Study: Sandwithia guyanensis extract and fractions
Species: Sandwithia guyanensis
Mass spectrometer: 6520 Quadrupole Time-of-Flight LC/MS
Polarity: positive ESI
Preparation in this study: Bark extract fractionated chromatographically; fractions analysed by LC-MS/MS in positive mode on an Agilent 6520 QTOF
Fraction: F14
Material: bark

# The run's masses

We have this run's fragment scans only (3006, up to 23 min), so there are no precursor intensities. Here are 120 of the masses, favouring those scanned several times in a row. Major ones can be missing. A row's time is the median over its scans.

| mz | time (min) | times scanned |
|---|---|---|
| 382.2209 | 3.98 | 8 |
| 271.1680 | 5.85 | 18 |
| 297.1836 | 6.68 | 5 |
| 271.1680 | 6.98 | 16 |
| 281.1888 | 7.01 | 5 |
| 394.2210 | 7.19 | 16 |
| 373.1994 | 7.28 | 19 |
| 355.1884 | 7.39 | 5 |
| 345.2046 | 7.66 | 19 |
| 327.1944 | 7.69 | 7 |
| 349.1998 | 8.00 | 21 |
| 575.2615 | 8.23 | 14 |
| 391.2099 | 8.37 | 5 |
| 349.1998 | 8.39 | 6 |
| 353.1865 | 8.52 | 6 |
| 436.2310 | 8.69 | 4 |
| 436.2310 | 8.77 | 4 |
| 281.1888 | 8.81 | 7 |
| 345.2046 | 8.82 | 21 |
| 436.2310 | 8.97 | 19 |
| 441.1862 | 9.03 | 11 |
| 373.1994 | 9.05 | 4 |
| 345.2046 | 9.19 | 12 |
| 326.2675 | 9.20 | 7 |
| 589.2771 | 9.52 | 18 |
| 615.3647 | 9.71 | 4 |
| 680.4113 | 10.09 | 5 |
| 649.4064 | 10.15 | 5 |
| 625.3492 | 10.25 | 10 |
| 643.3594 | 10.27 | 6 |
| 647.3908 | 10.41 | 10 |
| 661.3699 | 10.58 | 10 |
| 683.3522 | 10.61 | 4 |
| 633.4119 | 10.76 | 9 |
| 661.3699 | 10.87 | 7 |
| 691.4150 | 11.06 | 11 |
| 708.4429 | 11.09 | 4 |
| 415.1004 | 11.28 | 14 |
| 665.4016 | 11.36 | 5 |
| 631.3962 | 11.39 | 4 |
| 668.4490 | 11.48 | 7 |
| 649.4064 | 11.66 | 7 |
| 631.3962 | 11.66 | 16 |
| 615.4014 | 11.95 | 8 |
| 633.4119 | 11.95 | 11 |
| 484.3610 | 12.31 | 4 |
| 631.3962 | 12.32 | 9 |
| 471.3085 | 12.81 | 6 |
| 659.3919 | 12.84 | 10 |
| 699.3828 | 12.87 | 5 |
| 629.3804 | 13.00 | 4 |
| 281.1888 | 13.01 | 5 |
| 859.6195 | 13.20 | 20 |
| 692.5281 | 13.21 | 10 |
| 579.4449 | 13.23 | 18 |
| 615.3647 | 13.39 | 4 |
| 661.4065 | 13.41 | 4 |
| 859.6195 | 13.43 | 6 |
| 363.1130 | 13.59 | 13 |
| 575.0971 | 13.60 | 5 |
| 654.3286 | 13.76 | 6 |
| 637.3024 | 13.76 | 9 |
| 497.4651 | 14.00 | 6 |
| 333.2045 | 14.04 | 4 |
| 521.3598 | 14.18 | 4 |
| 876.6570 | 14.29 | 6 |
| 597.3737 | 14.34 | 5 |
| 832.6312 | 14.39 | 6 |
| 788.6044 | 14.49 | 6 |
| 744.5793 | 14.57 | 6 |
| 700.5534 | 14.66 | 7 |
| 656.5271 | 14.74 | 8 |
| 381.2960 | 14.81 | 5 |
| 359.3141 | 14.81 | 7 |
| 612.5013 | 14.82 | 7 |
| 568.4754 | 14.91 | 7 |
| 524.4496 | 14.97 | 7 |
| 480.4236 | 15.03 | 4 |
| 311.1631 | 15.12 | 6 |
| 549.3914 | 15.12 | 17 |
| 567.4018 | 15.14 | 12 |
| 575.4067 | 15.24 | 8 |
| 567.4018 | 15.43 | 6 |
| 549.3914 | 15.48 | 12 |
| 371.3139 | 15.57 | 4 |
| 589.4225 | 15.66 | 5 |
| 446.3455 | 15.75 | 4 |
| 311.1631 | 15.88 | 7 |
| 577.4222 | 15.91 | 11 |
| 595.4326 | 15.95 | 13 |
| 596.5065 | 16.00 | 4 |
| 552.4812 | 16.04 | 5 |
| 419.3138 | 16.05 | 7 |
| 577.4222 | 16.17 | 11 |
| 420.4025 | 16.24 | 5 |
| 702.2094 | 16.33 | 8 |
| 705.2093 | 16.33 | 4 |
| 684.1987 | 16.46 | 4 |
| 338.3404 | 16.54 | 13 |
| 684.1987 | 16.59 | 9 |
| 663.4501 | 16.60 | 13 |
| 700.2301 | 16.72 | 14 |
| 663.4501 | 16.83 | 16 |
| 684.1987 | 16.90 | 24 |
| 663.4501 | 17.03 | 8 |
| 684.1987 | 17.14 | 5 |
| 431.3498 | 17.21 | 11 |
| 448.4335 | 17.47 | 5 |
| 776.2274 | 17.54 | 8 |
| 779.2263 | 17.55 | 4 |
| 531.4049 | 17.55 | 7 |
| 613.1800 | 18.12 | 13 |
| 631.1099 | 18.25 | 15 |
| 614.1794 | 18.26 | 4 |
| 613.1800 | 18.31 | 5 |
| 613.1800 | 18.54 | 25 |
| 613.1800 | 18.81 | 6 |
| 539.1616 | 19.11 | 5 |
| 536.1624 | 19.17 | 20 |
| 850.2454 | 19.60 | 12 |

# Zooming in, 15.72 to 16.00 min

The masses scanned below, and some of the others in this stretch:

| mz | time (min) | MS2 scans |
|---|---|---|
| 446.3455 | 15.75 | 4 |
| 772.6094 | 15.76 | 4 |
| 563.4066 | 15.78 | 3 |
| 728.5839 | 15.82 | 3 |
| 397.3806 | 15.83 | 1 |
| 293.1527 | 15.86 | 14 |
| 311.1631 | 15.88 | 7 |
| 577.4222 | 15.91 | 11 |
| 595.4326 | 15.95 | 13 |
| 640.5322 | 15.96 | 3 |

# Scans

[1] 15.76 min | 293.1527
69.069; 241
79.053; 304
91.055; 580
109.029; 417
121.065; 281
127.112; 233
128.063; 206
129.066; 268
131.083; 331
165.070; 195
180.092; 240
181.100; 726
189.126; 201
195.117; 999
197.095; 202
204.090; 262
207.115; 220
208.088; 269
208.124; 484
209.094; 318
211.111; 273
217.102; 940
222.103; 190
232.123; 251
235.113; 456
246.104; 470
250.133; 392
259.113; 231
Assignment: Best ion formula, uncertain: C20H21O2+. Estimated probability 0.72.
Peaks: 69.069 C5H9+; 109.029 C6H5O2+; 121.065 C8H9O+; 127.112 C8H15O+; 128.063 C10H8+•; 165.070 C13H9+; 180.092 C14H12+•; 181.100 C14H13+; 189.126 C13H17O+; 195.117 C15H15+ (loss of C5H6O2); 197.095 C14H13O+ (loss of C6H8O); 208.088 C15H12O+•; 208.124 C16H16+•; 217.102 C17H13+ (loss of C3H8O2); 222.103 C16H14O+•; 235.113 C17H15O+ (loss of C3H6O); 246.104 C18H14O+•; 259.113 C19H15O+

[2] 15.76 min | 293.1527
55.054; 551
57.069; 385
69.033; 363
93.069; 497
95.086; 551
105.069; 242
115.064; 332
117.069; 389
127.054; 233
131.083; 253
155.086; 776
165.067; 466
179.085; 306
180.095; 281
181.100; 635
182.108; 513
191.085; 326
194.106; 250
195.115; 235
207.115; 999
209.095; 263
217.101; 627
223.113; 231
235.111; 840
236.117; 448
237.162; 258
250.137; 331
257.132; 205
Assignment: Best ion formula, uncertain: C20H21O2+. This scan alone may not settle the call.

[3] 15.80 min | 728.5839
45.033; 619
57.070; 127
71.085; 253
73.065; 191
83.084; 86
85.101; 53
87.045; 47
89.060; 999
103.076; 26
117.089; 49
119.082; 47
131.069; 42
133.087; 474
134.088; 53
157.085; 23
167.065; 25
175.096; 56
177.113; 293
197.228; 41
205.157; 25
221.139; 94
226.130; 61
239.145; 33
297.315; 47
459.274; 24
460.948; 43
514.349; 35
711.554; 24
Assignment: [M+NH4]+ of C38H78O11; a weak lead is CCCCCCCCCCCCCCCCCCOCCOCCOCCOCCOCCOCCOCCOCCOCCOCCO or something close to it. Estimated probability 0.52. Likely class: Organooxygen compounds.
Peaks: 45.033 C2H5O+; 57.070 C4H9+; 71.085 C5H11+; 73.065 C4H9O+; 85.101 C6H13+; 131.069 C6H11O3+; 175.096 C8H15O4+; 297.315 C20H41O+
Structure candidates for C38H78O11 [M+NH4]+, most likely first: CCCCCCCCCCCCCCCCCCOCCOCCOCCOCCOCCOCCOCCOCCOCCOCCO 43%; other 57%

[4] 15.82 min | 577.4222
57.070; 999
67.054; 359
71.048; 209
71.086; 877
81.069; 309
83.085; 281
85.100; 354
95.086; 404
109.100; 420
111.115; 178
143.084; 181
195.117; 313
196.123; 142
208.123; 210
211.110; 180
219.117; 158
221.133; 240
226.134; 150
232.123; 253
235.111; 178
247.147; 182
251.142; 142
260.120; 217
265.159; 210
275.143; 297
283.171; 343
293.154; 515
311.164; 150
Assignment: Ion formula C38H57O4+; adduct and structure open. Estimated probability 0.91.
Peaks: 57.070 C4H9+; 67.054 C5H7+; 71.086 C5H11+; 81.069 C6H9+; 83.085 C6H11+; 85.100 C6H13+; 95.086 C7H11+; 195.117 C15H15+; 219.117 C17H15+; 221.133 C17H17+; 226.134 C16H18O+•; 235.111 C17H15O+; 251.142 C18H19O+; 260.120 C19H16O+•; 265.159 C19H21O+; 275.143 C20H19O+; 283.171 C19H23O2+; 293.154 C20H21O2+; 311.164 C20H23O3+

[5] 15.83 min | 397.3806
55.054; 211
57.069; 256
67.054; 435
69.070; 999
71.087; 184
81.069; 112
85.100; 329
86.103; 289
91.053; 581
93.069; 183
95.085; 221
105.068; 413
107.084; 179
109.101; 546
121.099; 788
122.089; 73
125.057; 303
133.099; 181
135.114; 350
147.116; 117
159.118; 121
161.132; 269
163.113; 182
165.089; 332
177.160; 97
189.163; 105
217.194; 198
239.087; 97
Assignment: Best ion formula, uncertain: C29H49+.

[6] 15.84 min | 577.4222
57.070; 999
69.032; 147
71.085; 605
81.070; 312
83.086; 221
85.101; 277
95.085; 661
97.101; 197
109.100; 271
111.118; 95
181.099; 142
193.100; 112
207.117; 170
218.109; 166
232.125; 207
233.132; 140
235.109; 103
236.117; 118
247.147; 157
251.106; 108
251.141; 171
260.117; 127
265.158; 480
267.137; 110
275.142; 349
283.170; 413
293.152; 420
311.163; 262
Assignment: Ion formula C38H57O4+; adduct and structure open. Estimated probability 0.91.
Peaks: 57.070 C4H9+; 71.085 C5H11+; 81.070 C6H9+; 83.086 C6H11+; 85.101 C6H13+; 95.085 C7H11+; 97.101 C7H13+; 111.118 C8H15+; 207.117 C16H15+; 218.109 C17H14+•; 232.125 C18H16+•; 233.132 C18H17+; 247.147 C19H19+; 251.106 C17H15O2+; 265.158 C19H21O+; 283.170 C19H23O2+; 293.152 C20H21O2+; 311.163 C20H23O3+

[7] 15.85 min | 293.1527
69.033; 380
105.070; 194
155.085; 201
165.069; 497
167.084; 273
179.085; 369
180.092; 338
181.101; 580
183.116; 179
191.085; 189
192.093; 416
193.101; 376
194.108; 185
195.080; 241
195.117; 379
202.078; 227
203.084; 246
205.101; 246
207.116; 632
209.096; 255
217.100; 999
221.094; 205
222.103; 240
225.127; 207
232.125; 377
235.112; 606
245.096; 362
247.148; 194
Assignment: Best ion formula, uncertain: C20H21O2+. Estimated probability 0.67.
Peaks: 69.033 C4H5O+; 105.070 C8H9+; 155.085 C12H11+; 179.085 C14H11+; 181.101 C14H13+; 183.116 C14H15+; 191.085 C15H11+; 192.093 C15H12+•; 193.101 C15H13+; 195.080 C14H11O+ (loss of C6H10O); 195.117 C15H15+ (loss of C5H6O2); 202.078 C16H10+•; 205.101 C16H13+ (loss of C4H8O2); 207.116 C16H15+ (loss of C4H6O2); 209.096 C15H13O+ (loss of C5H8O); 217.100 C17H13+ (loss of C3H8O2); 222.103 C16H14O+•; 225.127 C16H17O+ (loss of C4H4O); 232.125 C18H16+•; 235.112 C17H15O+ (loss of C3H6O); 245.096 C18H13O+; 247.148 C19H19+ (loss of CH2O2)

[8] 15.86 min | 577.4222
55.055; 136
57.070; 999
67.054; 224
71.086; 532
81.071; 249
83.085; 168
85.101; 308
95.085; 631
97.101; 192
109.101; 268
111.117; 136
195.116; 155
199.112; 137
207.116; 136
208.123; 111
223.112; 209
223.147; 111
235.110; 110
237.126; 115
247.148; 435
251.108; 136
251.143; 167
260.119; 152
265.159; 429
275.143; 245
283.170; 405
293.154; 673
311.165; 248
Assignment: Ion formula C38H57O4+; adduct and structure open. Estimated probability 0.91.
Peaks: 55.055 C4H7+; 57.070 C4H9+; 67.054 C5H7+; 71.086 C5H11+; 81.071 C6H9+; 83.085 C6H11+; 85.101 C6H13+; 95.085 C7H11+; 97.101 C7H13+; 109.101 C8H13+; 111.117 C8H15+; 195.116 C15H15+; 199.112 C14H15O+; 207.116 C16H15+; 223.112 C16H15O+; 223.147 C17H19+; 247.148 C19H19+; 251.108 C17H15O2+; 251.143 C18H19O+; 260.119 C19H16O+•; 265.159 C19H21O+; 275.143 C20H19O+; 283.170 C19H23O2+; 293.154 C20H21O2+; 311.165 C20H23O3+

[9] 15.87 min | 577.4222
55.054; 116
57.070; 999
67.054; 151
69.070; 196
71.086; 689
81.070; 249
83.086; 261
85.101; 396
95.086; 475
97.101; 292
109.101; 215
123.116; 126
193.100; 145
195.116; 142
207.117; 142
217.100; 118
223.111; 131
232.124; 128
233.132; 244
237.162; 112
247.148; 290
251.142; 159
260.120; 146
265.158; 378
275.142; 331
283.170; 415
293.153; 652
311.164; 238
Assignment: Ion formula C38H57O4+; adduct and structure open. Estimated probability 0.91.
Peaks: 55.054 C4H7+; 57.070 C4H9+; 67.054 C5H7+; 69.070 C5H9+; 71.086 C5H11+; 81.070 C6H9+; 83.086 C6H11+; 85.101 C6H13+; 95.086 C7H11+; 97.101 C7H13+; 109.101 C8H13+; 193.100 C15H13+; 195.116 C15H15+; 207.117 C16H15+; 217.100 C17H13+; 223.111 C16H15O+; 232.124 C18H16+•; 233.132 C18H17+; 247.148 C19H19+; 251.142 C18H19O+; 260.120 C19H16O+•; 265.158 C19H21O+; 275.142 C20H19O+; 283.170 C19H23O2+; 293.153 C20H21O2+; 311.164 C20H23O3+

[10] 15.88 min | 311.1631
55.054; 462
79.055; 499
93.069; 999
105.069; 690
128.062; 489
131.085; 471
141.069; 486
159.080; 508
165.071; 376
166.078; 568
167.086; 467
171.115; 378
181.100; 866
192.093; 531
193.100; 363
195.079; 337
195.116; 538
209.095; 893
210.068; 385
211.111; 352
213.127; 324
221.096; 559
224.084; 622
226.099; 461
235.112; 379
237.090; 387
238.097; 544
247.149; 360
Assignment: Best ion formula, uncertain: C20H23O3+. Estimated probability 0.90.
Peaks: 55.054 C4H7+; 79.055 C6H7+; 93.069 C7H9+; 105.069 C8H9+; 128.062 C10H8+•; 131.085 C10H11+; 141.069 C11H9+; 159.080 C11H11O+; 165.071 C13H9+; 166.078 C13H10+•; 167.086 C13H11+; 192.093 C15H12+•; 210.068 C14H10O2+•; 211.111 C15H15O+; 213.127 C15H17O+ (loss of C5H6O2); 221.096 C16H13O+ (loss of C4H10O2); 224.084 C15H12O2+•; 226.099 C15H14O2+•; 235.112 C17H15O+ (loss of C3H8O2); 237.090 C16H13O2+ (loss of C4H10O); 247.149 C19H19+ (loss of CH2O2 + H2O)

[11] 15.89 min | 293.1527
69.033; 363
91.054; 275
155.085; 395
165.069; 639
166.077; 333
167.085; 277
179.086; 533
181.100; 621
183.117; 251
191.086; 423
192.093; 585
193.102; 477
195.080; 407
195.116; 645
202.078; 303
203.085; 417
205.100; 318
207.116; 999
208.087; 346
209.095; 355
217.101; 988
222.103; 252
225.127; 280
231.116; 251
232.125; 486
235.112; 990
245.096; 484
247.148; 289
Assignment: Best ion formula, uncertain: C20H21O2+. Estimated probability 0.67.
Peaks: 69.033 C4H5O+; 91.054 C7H7+; 155.085 C12H11+; 165.069 C13H9+; 166.077 C13H10+•; 167.085 C13H11+; 179.086 C14H11+; 181.100 C14H13+; 183.117 C14H15+; 191.086 C15H11+; 192.093 C15H12+•; 193.102 C15H13+; 195.080 C14H11O+ (loss of C6H10O); 202.078 C16H10+•; 203.085 C16H11+ (loss of C4H10O2); 205.100 C16H13+ (loss of C4H8O2); 207.116 C16H15+ (loss of C4H6O2); 208.087 C15H12O+•; 209.095 C15H13O+ (loss of C5H8O); 217.101 C17H13+ (loss of C3H8O2); 222.103 C16H14O+•; 225.127 C16H17O+ (loss of C4H4O); 231.116 C18H15+ (loss of C2H6O2); 232.125 C18H16+•; 235.112 C17H15O+ (loss of C3H6O); 245.096 C18H13O+; 247.148 C19H19+ (loss of CH2O2)

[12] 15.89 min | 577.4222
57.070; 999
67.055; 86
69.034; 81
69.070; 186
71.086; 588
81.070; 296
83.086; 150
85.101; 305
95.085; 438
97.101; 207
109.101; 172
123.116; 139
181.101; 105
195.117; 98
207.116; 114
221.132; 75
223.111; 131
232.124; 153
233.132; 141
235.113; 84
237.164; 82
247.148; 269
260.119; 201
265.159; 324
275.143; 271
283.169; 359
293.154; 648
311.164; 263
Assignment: Ion formula C38H57O4+; adduct and structure open. Estimated probability 0.91.
Peaks: 57.070 C4H9+; 67.055 C5H7+; 69.034 C4H5O+; 69.070 C5H9+; 71.086 C5H11+; 81.070 C6H9+; 83.086 C6H11+; 85.101 C6H13+; 95.085 C7H11+; 97.101 C7H13+; 109.101 C8H13+; 123.116 C9H15+; 181.101 C14H13+; 195.117 C15H15+; 207.116 C16H15+; 221.132 C17H17+; 223.111 C16H15O+; 232.124 C18H16+•; 233.132 C18H17+; 235.113 C17H15O+; 237.164 C18H21+; 247.148 C19H19+; 260.119 C19H16O+•; 265.159 C19H21O+; 275.143 C20H19O+; 283.169 C19H23O2+; 293.154 C20H21O2+; 311.164 C20H23O3+

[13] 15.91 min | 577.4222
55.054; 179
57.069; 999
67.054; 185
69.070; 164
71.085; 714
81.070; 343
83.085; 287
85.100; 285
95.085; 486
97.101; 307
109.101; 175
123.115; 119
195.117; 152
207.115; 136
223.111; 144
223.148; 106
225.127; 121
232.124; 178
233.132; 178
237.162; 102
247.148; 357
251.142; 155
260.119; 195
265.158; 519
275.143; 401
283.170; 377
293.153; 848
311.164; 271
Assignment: Ion formula C38H57O4+; adduct and structure open. Estimated probability 0.91.
Peaks: 55.054 C4H7+; 57.069 C4H9+; 67.054 C5H7+; 69.070 C5H9+; 71.085 C5H11+; 81.070 C6H9+; 83.085 C6H11+; 85.100 C6H13+; 95.085 C7H11+; 97.101 C7H13+; 109.101 C8H13+; 195.117 C15H15+; 223.148 C17H19+; 225.127 C16H17O+; 232.124 C18H16+•; 233.132 C18H17+; 247.148 C19H19+; 251.142 C18H19O+; 260.119 C19H16O+•; 265.158 C19H21O+; 275.143 C20H19O+; 283.170 C19H23O2+; 293.153 C20H21O2+; 311.164 C20H23O3+

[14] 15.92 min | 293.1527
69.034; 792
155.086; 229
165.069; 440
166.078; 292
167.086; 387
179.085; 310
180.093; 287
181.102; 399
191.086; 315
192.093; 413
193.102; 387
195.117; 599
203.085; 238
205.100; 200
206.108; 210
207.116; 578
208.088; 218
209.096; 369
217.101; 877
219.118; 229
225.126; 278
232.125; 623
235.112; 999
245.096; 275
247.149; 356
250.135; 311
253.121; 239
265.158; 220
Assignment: Best ion formula, uncertain: C20H21O2+. May be an in-source fragment. Estimated probability 0.67.
Peaks: 69.034 C4H5O+; 155.086 C12H11+; 165.069 C13H9+; 166.078 C13H10+•; 167.086 C13H11+; 179.085 C14H11+; 180.093 C14H12+•; 181.102 C14H13+; 191.086 C15H11+; 192.093 C15H12+•; 193.102 C15H13+; 195.117 C15H15+ (loss of C5H6O2); 203.085 C16H11+ (loss of C4H10O2); 206.108 C16H14+•; 207.116 C16H15+ (loss of C4H6O2); 208.088 C15H12O+•; 209.096 C15H13O+ (loss of C5H8O); 217.101 C17H13+ (loss of C3H8O2); 232.125 C18H16+•; 235.112 C17H15O+ (loss of C3H6O); 245.096 C18H13O+; 247.149 C19H19+ (loss of CH2O2); 250.135 C18H18O+•; 265.158 C19H21O+ (loss of CO)

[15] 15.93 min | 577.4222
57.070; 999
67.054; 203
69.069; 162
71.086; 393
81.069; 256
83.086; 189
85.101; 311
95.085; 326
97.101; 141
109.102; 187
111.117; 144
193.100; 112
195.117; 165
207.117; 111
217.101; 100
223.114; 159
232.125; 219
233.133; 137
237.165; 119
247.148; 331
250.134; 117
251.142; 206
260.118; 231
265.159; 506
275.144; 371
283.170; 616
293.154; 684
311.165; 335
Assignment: Ion formula C38H57O4+; adduct and structure open. Estimated probability 0.91.
Peaks: 57.070 C4H9+; 67.054 C5H7+; 69.069 C5H9+; 71.086 C5H11+; 81.069 C6H9+; 83.086 C6H11+; 85.101 C6H13+; 95.085 C7H11+; 97.101 C7H13+; 109.102 C8H13+; 111.117 C8H15+; 193.100 C15H13+; 195.117 C15H15+; 207.117 C16H15+; 217.101 C17H13+; 232.125 C18H16+•; 233.133 C18H17+; 237.165 C18H21+; 247.148 C19H19+; 251.142 C18H19O+; 265.159 C19H21O+; 275.144 C20H19O+; 283.170 C19H23O2+; 293.154 C20H21O2+; 311.165 C20H23O3+

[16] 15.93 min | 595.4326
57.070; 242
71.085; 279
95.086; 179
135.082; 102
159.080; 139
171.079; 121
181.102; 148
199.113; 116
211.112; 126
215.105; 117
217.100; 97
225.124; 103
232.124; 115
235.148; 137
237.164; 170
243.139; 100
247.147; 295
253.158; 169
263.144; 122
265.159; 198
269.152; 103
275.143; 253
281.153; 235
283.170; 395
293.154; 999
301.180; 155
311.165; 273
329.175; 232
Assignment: Best ion formula, uncertain: C38H59O5+. Estimated probability 0.56.
Peaks: 57.070 C4H9+; 71.085 C5H11+; 95.086 C7H11+; 159.080 C11H11O+; 211.112 C15H15O+; 232.124 C18H16+•; 235.148 C18H19+; 237.164 C18H21+; 243.139 C16H19O2+; 247.147 C19H19+; 253.158 C18H21O+; 263.144 C19H19O+; 265.159 C19H21O+; 275.143 C20H19O+; 281.153 C19H21O2+; 283.170 C19H23O2+; 293.154 C20H21O2+; 301.180 C19H25O3+; 311.165 C20H23O3+; 329.175 C20H25O4+

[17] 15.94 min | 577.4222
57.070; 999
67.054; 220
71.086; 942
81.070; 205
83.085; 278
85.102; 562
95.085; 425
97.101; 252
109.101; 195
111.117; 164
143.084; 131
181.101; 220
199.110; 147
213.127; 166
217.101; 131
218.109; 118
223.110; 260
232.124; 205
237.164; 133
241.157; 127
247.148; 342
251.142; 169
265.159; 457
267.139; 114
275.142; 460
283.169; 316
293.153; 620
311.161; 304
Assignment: Ion formula C38H57O4+; adduct and structure open. Estimated probability 0.91.
Peaks: 57.070 C4H9+; 67.054 C5H7+; 71.086 C5H11+; 81.070 C6H9+; 83.085 C6H11+; 85.102 C6H13+; 95.085 C7H11+; 97.101 C7H13+; 109.101 C8H13+; 111.117 C8H15+; 181.101 C14H13+; 213.127 C15H17O+; 217.101 C17H13+; 218.109 C17H14+•; 232.124 C18H16+•; 237.164 C18H21+; 247.148 C19H19+; 251.142 C18H19O+; 265.159 C19H21O+; 267.139 C18H19O2+; 275.142 C20H19O+; 283.169 C19H23O2+; 293.153 C20H21O2+

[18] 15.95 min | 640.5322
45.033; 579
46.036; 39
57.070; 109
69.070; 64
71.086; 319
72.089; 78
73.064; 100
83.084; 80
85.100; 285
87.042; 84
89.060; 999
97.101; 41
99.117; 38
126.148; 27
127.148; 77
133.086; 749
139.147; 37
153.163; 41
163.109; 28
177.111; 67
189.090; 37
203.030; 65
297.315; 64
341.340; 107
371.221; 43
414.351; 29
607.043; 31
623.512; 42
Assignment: Ion C34H74NO9+, likely [M+NH4]+ of C34H70O9; structure open. Estimated probability 0.95. Likely class: Organooxygen compounds.
Peaks: 45.033 C2H5O+; 57.070 C4H9+; 69.070 C5H9+; 71.086 C5H11+; 73.064 C4H9O+; 85.100 C6H13+; 97.101 C7H13+; 127.148 C9H19+; 297.315 C20H41O+; 341.340 C22H45O2+; 623.512 C34H71O9+ (loss of NH3)
Structure candidates for C34H70O9 [M+NH4]+, most likely first: CCCCCCCCCCCCCCCCCCOCCOCCOCCOCCOCCOCCOCCOCCO 47%; other 53%

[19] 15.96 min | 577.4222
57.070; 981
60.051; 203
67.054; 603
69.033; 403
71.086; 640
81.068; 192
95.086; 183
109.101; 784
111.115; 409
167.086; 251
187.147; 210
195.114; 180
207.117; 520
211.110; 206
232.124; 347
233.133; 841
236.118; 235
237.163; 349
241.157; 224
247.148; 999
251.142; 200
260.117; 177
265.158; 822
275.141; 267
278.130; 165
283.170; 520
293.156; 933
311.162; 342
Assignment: Ion formula C38H57O4+; adduct and structure open. Estimated probability 0.91.
Peaks: 57.070 C4H9+; 67.054 C5H7+; 69.033 C4H5O+; 71.086 C5H11+; 95.086 C7H11+; 109.101 C8H13+; 167.086 C13H11+; 207.117 C16H15+; 232.124 C18H16+•; 233.133 C18H17+; 237.163 C18H21+; 247.148 C19H19+; 265.158 C19H21O+; 278.130 C19H18O2+•; 283.170 C19H23O2+

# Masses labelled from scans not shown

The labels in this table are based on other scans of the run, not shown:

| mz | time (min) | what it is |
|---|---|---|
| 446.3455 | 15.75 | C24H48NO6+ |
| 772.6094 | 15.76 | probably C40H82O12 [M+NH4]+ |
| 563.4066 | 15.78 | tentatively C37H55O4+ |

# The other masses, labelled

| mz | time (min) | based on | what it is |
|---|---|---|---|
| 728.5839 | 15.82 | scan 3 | tentatively CCCCCCCCCCCCCCCCCCOCCOCCOCCOCCOCCOCCOCCOCCOCCOCCO or an isomer, C38H78O11 [M+NH4]+, usually a lab contaminant |
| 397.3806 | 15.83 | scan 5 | tentatively C29H49+ |
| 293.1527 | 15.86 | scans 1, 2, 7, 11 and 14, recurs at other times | tentatively C20H21O2+ (perhaps background, or a peak's tail) |
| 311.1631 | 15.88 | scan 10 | tentatively C20H23O3+ |
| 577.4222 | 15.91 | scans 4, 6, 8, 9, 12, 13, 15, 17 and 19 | C38H57O4+ |
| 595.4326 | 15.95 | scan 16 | tentatively C38H59O5+ |
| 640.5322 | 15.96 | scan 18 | probably C34H70O9 [M+NH4]+, in a PEG-type series, so probably a contaminant |